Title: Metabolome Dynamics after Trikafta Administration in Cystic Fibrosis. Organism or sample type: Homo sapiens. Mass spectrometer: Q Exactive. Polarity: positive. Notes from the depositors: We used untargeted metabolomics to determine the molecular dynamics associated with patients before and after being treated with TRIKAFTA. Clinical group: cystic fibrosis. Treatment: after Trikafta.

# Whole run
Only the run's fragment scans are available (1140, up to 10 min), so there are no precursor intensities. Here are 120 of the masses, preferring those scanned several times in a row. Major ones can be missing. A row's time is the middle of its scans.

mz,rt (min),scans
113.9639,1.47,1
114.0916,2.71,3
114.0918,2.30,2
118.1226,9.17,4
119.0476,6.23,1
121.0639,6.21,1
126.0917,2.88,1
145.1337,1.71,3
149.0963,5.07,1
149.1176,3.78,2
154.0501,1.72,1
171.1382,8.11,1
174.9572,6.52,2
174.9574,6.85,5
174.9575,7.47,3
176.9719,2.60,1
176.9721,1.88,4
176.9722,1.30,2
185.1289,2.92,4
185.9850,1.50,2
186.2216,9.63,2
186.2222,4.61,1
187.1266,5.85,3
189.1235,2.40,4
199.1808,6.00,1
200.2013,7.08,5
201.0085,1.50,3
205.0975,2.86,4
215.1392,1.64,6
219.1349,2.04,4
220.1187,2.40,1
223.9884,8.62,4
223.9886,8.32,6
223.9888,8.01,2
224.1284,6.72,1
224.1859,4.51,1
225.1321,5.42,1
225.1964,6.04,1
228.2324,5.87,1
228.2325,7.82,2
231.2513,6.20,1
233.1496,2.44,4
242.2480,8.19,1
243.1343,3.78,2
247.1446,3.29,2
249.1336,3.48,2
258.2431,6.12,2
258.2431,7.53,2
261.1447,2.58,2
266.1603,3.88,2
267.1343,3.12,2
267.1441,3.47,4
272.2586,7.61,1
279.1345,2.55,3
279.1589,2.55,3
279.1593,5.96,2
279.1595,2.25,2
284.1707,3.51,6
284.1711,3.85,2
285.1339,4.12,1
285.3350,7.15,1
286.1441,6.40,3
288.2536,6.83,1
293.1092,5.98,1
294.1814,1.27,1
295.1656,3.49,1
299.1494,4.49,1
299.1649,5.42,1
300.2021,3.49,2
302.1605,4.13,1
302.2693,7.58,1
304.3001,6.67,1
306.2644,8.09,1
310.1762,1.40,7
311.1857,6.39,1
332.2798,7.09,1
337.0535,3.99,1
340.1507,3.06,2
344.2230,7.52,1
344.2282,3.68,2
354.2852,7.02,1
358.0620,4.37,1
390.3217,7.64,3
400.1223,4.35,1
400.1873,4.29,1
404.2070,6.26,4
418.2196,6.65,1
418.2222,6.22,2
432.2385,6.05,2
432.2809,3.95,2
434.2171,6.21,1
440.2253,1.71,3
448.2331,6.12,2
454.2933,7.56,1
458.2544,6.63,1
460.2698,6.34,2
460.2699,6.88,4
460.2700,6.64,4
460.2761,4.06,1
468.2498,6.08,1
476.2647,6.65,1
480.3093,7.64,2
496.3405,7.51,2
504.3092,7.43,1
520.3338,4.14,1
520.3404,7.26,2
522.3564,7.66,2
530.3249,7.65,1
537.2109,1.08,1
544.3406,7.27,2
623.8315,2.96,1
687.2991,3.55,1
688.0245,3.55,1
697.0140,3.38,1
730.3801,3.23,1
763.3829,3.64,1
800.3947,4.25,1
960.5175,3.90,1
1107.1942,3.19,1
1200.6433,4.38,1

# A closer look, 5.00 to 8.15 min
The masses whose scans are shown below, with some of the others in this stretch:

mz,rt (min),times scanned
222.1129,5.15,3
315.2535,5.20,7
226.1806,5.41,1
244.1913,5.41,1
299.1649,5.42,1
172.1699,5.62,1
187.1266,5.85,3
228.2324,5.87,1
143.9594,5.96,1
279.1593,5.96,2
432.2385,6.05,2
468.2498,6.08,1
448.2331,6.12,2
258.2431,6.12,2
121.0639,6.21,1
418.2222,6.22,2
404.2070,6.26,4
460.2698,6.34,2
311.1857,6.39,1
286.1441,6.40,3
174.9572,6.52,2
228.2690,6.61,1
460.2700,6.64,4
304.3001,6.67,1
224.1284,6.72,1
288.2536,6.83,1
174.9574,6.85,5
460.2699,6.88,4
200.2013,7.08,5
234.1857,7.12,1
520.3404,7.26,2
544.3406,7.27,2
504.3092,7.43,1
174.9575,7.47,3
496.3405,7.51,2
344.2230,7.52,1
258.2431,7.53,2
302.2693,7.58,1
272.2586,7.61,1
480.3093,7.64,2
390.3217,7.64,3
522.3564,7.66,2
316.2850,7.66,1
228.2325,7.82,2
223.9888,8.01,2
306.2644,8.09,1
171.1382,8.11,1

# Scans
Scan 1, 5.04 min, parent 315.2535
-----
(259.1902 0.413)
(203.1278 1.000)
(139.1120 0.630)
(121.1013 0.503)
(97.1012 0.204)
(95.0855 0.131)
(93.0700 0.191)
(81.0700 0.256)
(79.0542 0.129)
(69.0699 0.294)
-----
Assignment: C18H34O4, seen as [M+H]+. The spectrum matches Dibutyl sebacate, O=C(CCCCCCCCC(=O)OCCCC)OCCCC (MSI level 2). (Fatty Acyls).
Assigned peaks: 69.0699 C5H9+; 79.0542 C6H7+; 81.0700 C6H9+; 93.0700 C7H9+; 95.0855 C7H11+; 97.1012 C7H13+; 121.1013 C9H13+; 139.1120 C9H15O+; 203.1278 C10H19O4+; 259.1902 C14H27O4+ loss of C4H8

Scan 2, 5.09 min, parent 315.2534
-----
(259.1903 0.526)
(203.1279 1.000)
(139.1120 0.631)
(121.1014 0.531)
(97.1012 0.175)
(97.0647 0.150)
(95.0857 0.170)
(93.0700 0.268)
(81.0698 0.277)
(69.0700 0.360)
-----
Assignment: Dibutyl sebacate, C18H34O4, [M+H]+, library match (level 2). SMILES CCCCOC(=O)CCCCCCCCC(=O)OCCCC Regioisomers cannot be ruled out by MS2.
Assigned peaks: 69.0700 C5H9+; 81.0698 C6H9+; 93.0700 C7H9+; 95.0857 C7H11+; 97.0647 C6H9O+; 97.1012 C7H13+; 121.1014 C9H13+; 139.1120 C9H15O+; 203.1279 C10H19O4+; 259.1903 C14H27O4+ loss of C4H8

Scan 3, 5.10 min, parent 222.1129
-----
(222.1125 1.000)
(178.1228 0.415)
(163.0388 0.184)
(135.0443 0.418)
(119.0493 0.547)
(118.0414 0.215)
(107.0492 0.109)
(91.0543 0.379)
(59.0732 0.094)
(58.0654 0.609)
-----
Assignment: Ion formula C12H16NO3+; adduct and structure open.
Assigned peaks: 58.0654 C3H8N+; 91.0543 C7H7+; 107.0492 C7H7O+; 118.0414 C8H6O+•; 119.0493 C8H7O+; 135.0443 C8H7O2+ loss of C4H9NO; 163.0388 C9H7O3+ loss of C3H9N; 178.1228 C11H16NO+ loss of CO2; 222.1125 C12H16NO3+ (precursor)

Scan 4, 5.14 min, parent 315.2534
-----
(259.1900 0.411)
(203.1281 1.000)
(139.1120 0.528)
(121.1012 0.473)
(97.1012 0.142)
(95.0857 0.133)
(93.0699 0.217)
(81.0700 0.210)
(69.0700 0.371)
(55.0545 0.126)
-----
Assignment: [M+H]+ of Dibutyl sebacate (C18H34O4); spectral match. CCCCOC(=O)CCCCCCCCC(=O)OCCCC. (Fatty Acyls).
Assigned peaks: 55.0545 C4H7+; 69.0700 C5H9+; 81.0700 C6H9+; 93.0699 C7H9+; 95.0857 C7H11+; 97.1012 C7H13+; 121.1012 C9H13+; 139.1120 C9H15O+; 203.1281 C10H19O4+; 259.1900 C14H27O4+ loss of C4H8

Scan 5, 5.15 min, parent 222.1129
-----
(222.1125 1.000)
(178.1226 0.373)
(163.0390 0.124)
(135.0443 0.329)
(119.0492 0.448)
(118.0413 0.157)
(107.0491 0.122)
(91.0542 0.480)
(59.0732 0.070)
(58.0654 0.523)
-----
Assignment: Ion formula C12H16NO3+; adduct and structure open.
Assigned peaks: 58.0654 C3H8N+; 91.0542 C7H7+; 107.0491 C7H7O+; 118.0413 C8H6O+•; 119.0492 C8H7O+; 135.0443 C8H7O2+ loss of C4H9NO; 163.0390 C9H7O3+ loss of C3H9N; 178.1226 C11H16NO+ loss of CO2; 222.1125 C12H16NO3+ (precursor)

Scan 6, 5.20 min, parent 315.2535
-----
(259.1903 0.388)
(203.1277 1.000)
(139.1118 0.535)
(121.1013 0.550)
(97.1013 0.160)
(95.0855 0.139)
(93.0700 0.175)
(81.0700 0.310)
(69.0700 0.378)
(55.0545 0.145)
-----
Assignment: [M+H]+, C18H34O4, O(CCCC)C(=O)CCCCCCCCC(=O)OCCCC, Dibutyl sebacate [level 2]. Belongs to Lipids and lipid-like molecules / Fatty Acyls.
Assigned peaks: 55.0545 C4H7+; 69.0700 C5H9+; 81.0700 C6H9+; 93.0700 C7H9+; 95.0855 C7H11+; 97.1013 C7H13+; 121.1013 C9H13+; 139.1118 C9H15O+; 203.1277 C10H19O4+; 259.1903 C14H27O4+ loss of C4H8

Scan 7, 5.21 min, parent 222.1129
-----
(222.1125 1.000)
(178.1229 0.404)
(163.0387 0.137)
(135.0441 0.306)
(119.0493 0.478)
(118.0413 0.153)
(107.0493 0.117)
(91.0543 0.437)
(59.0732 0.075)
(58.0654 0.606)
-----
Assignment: Ion formula C12H16NO3+; adduct and structure open.
Assigned peaks: 58.0654 C3H8N+; 91.0543 C7H7+; 107.0493 C7H7O+; 118.0413 C8H6O+•; 119.0493 C8H7O+; 135.0441 C8H7O2+ loss of C4H9NO; 163.0387 C9H7O3+ loss of C3H9N; 178.1229 C11H16NO+ loss of CO2; 222.1125 C12H16NO3+ (precursor)

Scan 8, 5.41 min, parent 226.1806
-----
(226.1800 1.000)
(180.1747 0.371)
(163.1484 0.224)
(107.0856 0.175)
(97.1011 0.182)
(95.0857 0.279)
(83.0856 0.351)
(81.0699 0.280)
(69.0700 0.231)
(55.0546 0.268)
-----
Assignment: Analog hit: FA 13:1;O2 | [M+H-H2O]+ | delta -0.9840 | +HN -O. Ion formula C13H24NO2+. Likely change: O replaced by NH (such as acid to amide). The scaffold is a hypothesis.
Assigned peaks: 55.0546 C4H7+; 69.0700 C5H9+; 81.0699 C6H9+; 83.0856 C6H11+; 95.0857 C7H11+; 97.1011 C7H13+; 107.0856 C8H11+; 163.1484 C12H19+ loss of CH5NO2; 180.1747 C12H22N+ loss of CH2O2; 226.1800 C13H24NO2+ (precursor)

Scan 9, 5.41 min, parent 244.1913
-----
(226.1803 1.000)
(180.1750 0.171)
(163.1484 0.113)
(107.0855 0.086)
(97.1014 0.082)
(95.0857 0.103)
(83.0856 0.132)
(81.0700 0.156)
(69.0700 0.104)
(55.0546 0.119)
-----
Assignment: Ion C13H26NO3+, likely [M+H]+ of C13H25NO3; structure open. Class: Fatty Acyls.
Assigned peaks: 55.0546 C4H7+; 69.0700 C5H9+; 81.0700 C6H9+; 83.0856 C6H11+; 95.0857 C7H11+; 97.1014 C7H13+; 107.0855 C8H11+; 163.1484 C12H19+; 180.1750 C12H22N+ loss of CH2O2 + H2O; 226.1803 C13H24NO2+ loss of H2O
Possible structures for C13H25NO3 [M+H]+ (probability): 13-amino-13-oxotridecanoic acid, NC(=O)CCCCCCCCCCCC(=O)O (in silico) 0.21; something else 0.79

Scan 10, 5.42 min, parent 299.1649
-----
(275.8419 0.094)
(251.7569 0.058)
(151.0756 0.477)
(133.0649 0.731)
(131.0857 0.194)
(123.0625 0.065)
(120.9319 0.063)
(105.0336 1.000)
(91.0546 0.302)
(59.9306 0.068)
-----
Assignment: Ion C19H23O3+, likely [M+H]+ of C19H22O3; structure open.
Assigned peaks: 91.0546 C7H7+; 105.0336 C7H5O+; 131.0857 C10H11+; 133.0649 C9H9O+; 151.0756 C9H11O2+

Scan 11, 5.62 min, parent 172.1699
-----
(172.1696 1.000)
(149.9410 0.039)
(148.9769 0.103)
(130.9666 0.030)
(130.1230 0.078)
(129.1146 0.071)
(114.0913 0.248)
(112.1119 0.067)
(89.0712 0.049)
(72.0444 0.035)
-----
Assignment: Ion C10H22NO+, likely [M+H]+ of C10H21NO; structure open.
Assigned peaks: 72.0444 C3H6NO+; 112.1119 C7H14N+ loss of C3H8O; 114.0913 C6H12NO+ loss of C4H10; 130.1230 C7H16NO+ loss of C3H6; 172.1696 C10H22NO+ (precursor)
Possible structures for C10H21NO [M+H]+ (probability): WS-23, CNC(=O)C(C)(C(C)C)C(C)C 0.36; 2,3-dimethyl-N-(2-methylpropyl)butanamide, CC(C)CNC(=O)C(C)C(C)C 0.03; something else 0.61

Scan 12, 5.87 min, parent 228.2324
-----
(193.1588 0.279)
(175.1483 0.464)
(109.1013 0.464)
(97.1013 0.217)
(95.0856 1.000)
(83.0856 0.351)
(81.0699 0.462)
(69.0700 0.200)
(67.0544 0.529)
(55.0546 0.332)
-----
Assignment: Ion formula C14H30NO+; adduct and structure open.
Assigned peaks: 55.0546 C4H7+; 67.0544 C5H7+; 69.0700 C5H9+; 81.0699 C6H9+; 83.0856 C6H11+; 95.0856 C7H11+; 97.1013 C7H13+; 109.1013 C8H13+

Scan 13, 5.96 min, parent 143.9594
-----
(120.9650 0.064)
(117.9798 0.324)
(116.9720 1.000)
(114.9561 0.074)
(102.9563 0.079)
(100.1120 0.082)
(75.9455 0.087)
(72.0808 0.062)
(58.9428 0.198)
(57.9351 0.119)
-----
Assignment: Likely inorganic or metal-containing ion.

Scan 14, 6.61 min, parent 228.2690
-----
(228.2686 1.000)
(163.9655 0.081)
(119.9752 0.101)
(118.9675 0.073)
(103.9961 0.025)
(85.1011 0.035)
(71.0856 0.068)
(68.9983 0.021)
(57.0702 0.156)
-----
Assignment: Ion formula C15H34N+; adduct and structure open.

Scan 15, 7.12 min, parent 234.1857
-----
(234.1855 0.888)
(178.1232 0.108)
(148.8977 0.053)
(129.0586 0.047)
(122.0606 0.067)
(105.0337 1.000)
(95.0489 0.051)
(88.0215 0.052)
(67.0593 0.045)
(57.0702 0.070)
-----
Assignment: Ion C15H24NO+, likely [M+H]+ of C15H23NO; structure open. Class: Benzene and substituted derivatives.
Assigned peaks: 57.0702 C4H9+; 95.0489 C6H7O+; 105.0337 C7H5O+; 122.0606 C7H8NO+; 178.1232 C11H16NO+ loss of C4H8; 234.1855 C15H24NO+ (precursor)
Possible structures for C15H23NO [M+H]+ (probability): N,N-dibutylbenzamide, CCCCN(CCCC)C(=O)c1ccccc1 0.17; something else 0.83

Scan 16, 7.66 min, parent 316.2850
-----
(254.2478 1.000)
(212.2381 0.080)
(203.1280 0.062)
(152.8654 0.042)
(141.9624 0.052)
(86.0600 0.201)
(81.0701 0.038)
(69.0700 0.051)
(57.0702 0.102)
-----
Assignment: Ion C18H38NO3+, likely [M+H]+ of C18H37NO3; structure open.
Assigned peaks: 57.0702 C4H9+; 69.0700 C5H9+; 86.0600 C4H8NO+; 212.2381 C14H30N+; 254.2478 C16H32NO+ loss of C2H6O2

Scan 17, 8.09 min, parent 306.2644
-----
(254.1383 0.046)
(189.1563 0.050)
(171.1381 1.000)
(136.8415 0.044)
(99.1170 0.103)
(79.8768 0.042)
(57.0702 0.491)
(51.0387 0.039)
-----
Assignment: Tentative composition C16H36NO4+. Another ion of the same compound would help confirm this. Much of the strong signal is not assigned to this ion.

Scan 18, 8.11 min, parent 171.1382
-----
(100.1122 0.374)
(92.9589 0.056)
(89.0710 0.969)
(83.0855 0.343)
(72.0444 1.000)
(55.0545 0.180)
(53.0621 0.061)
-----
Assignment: Ion C10H19O2+, likely [M+H]+ of C10H18O2; structure open. Much of the strong signal is not assigned to this ion.

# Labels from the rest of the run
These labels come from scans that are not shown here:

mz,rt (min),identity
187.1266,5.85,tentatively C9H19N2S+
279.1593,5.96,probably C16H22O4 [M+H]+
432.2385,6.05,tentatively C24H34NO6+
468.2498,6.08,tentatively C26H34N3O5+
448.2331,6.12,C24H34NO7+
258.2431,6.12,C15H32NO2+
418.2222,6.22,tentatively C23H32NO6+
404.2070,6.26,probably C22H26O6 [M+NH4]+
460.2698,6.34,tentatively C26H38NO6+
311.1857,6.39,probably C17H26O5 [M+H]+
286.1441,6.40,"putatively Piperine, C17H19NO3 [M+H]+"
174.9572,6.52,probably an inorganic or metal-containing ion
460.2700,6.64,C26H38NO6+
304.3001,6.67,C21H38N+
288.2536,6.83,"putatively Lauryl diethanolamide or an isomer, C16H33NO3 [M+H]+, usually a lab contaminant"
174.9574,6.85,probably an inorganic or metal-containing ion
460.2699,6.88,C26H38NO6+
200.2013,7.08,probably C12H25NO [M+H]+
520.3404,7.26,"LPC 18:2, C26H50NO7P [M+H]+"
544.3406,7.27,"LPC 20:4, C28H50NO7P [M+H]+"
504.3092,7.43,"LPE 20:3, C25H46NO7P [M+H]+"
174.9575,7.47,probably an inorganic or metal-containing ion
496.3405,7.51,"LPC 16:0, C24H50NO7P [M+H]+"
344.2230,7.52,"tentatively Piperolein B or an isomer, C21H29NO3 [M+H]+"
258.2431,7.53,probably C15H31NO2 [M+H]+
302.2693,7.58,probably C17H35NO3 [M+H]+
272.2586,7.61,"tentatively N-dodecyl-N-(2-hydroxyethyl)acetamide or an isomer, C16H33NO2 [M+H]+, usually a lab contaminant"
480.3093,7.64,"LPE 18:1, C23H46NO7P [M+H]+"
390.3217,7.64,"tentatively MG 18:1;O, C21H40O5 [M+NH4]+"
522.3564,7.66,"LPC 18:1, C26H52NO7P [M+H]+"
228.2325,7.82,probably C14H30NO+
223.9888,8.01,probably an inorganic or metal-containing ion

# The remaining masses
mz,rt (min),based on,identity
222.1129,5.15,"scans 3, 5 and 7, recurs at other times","C12H16NO3+ (perhaps background, or a peak's tail)"
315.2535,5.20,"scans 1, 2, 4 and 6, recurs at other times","putatively Dibutyl sebacate, C18H34O4 [M+H]+, usually a lab contaminant (perhaps background, or a peak's tail)"
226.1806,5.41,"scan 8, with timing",probably [M+H-H2O]+ of the molecule that gives 244.1913 (C13H25NO3)
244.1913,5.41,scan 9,probably C13H25NO3 [M+H]+
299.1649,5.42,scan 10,probably C19H22O3 [M+H]+
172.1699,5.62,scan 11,probably C10H21NO [M+H]+
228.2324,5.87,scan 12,C14H30NO+
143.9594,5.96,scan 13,probably an inorganic or metal-containing ion
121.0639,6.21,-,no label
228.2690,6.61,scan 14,probably C15H34N+
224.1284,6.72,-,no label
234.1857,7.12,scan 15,probably C15H23NO [M+H]+
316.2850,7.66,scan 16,probably C18H37NO3 [M+H]+
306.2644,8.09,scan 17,tentatively C16H36NO4+ (the spectrum may be mixed)
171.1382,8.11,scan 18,probably C10H18O2 [M+H]+ (the spectrum may be mixed)

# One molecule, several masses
- At 5.41 min, 2 masses probably come from one molecule, C13H25NO3: 244.1913 [M+H]+ and 226.1806 [M+H-H2O]+.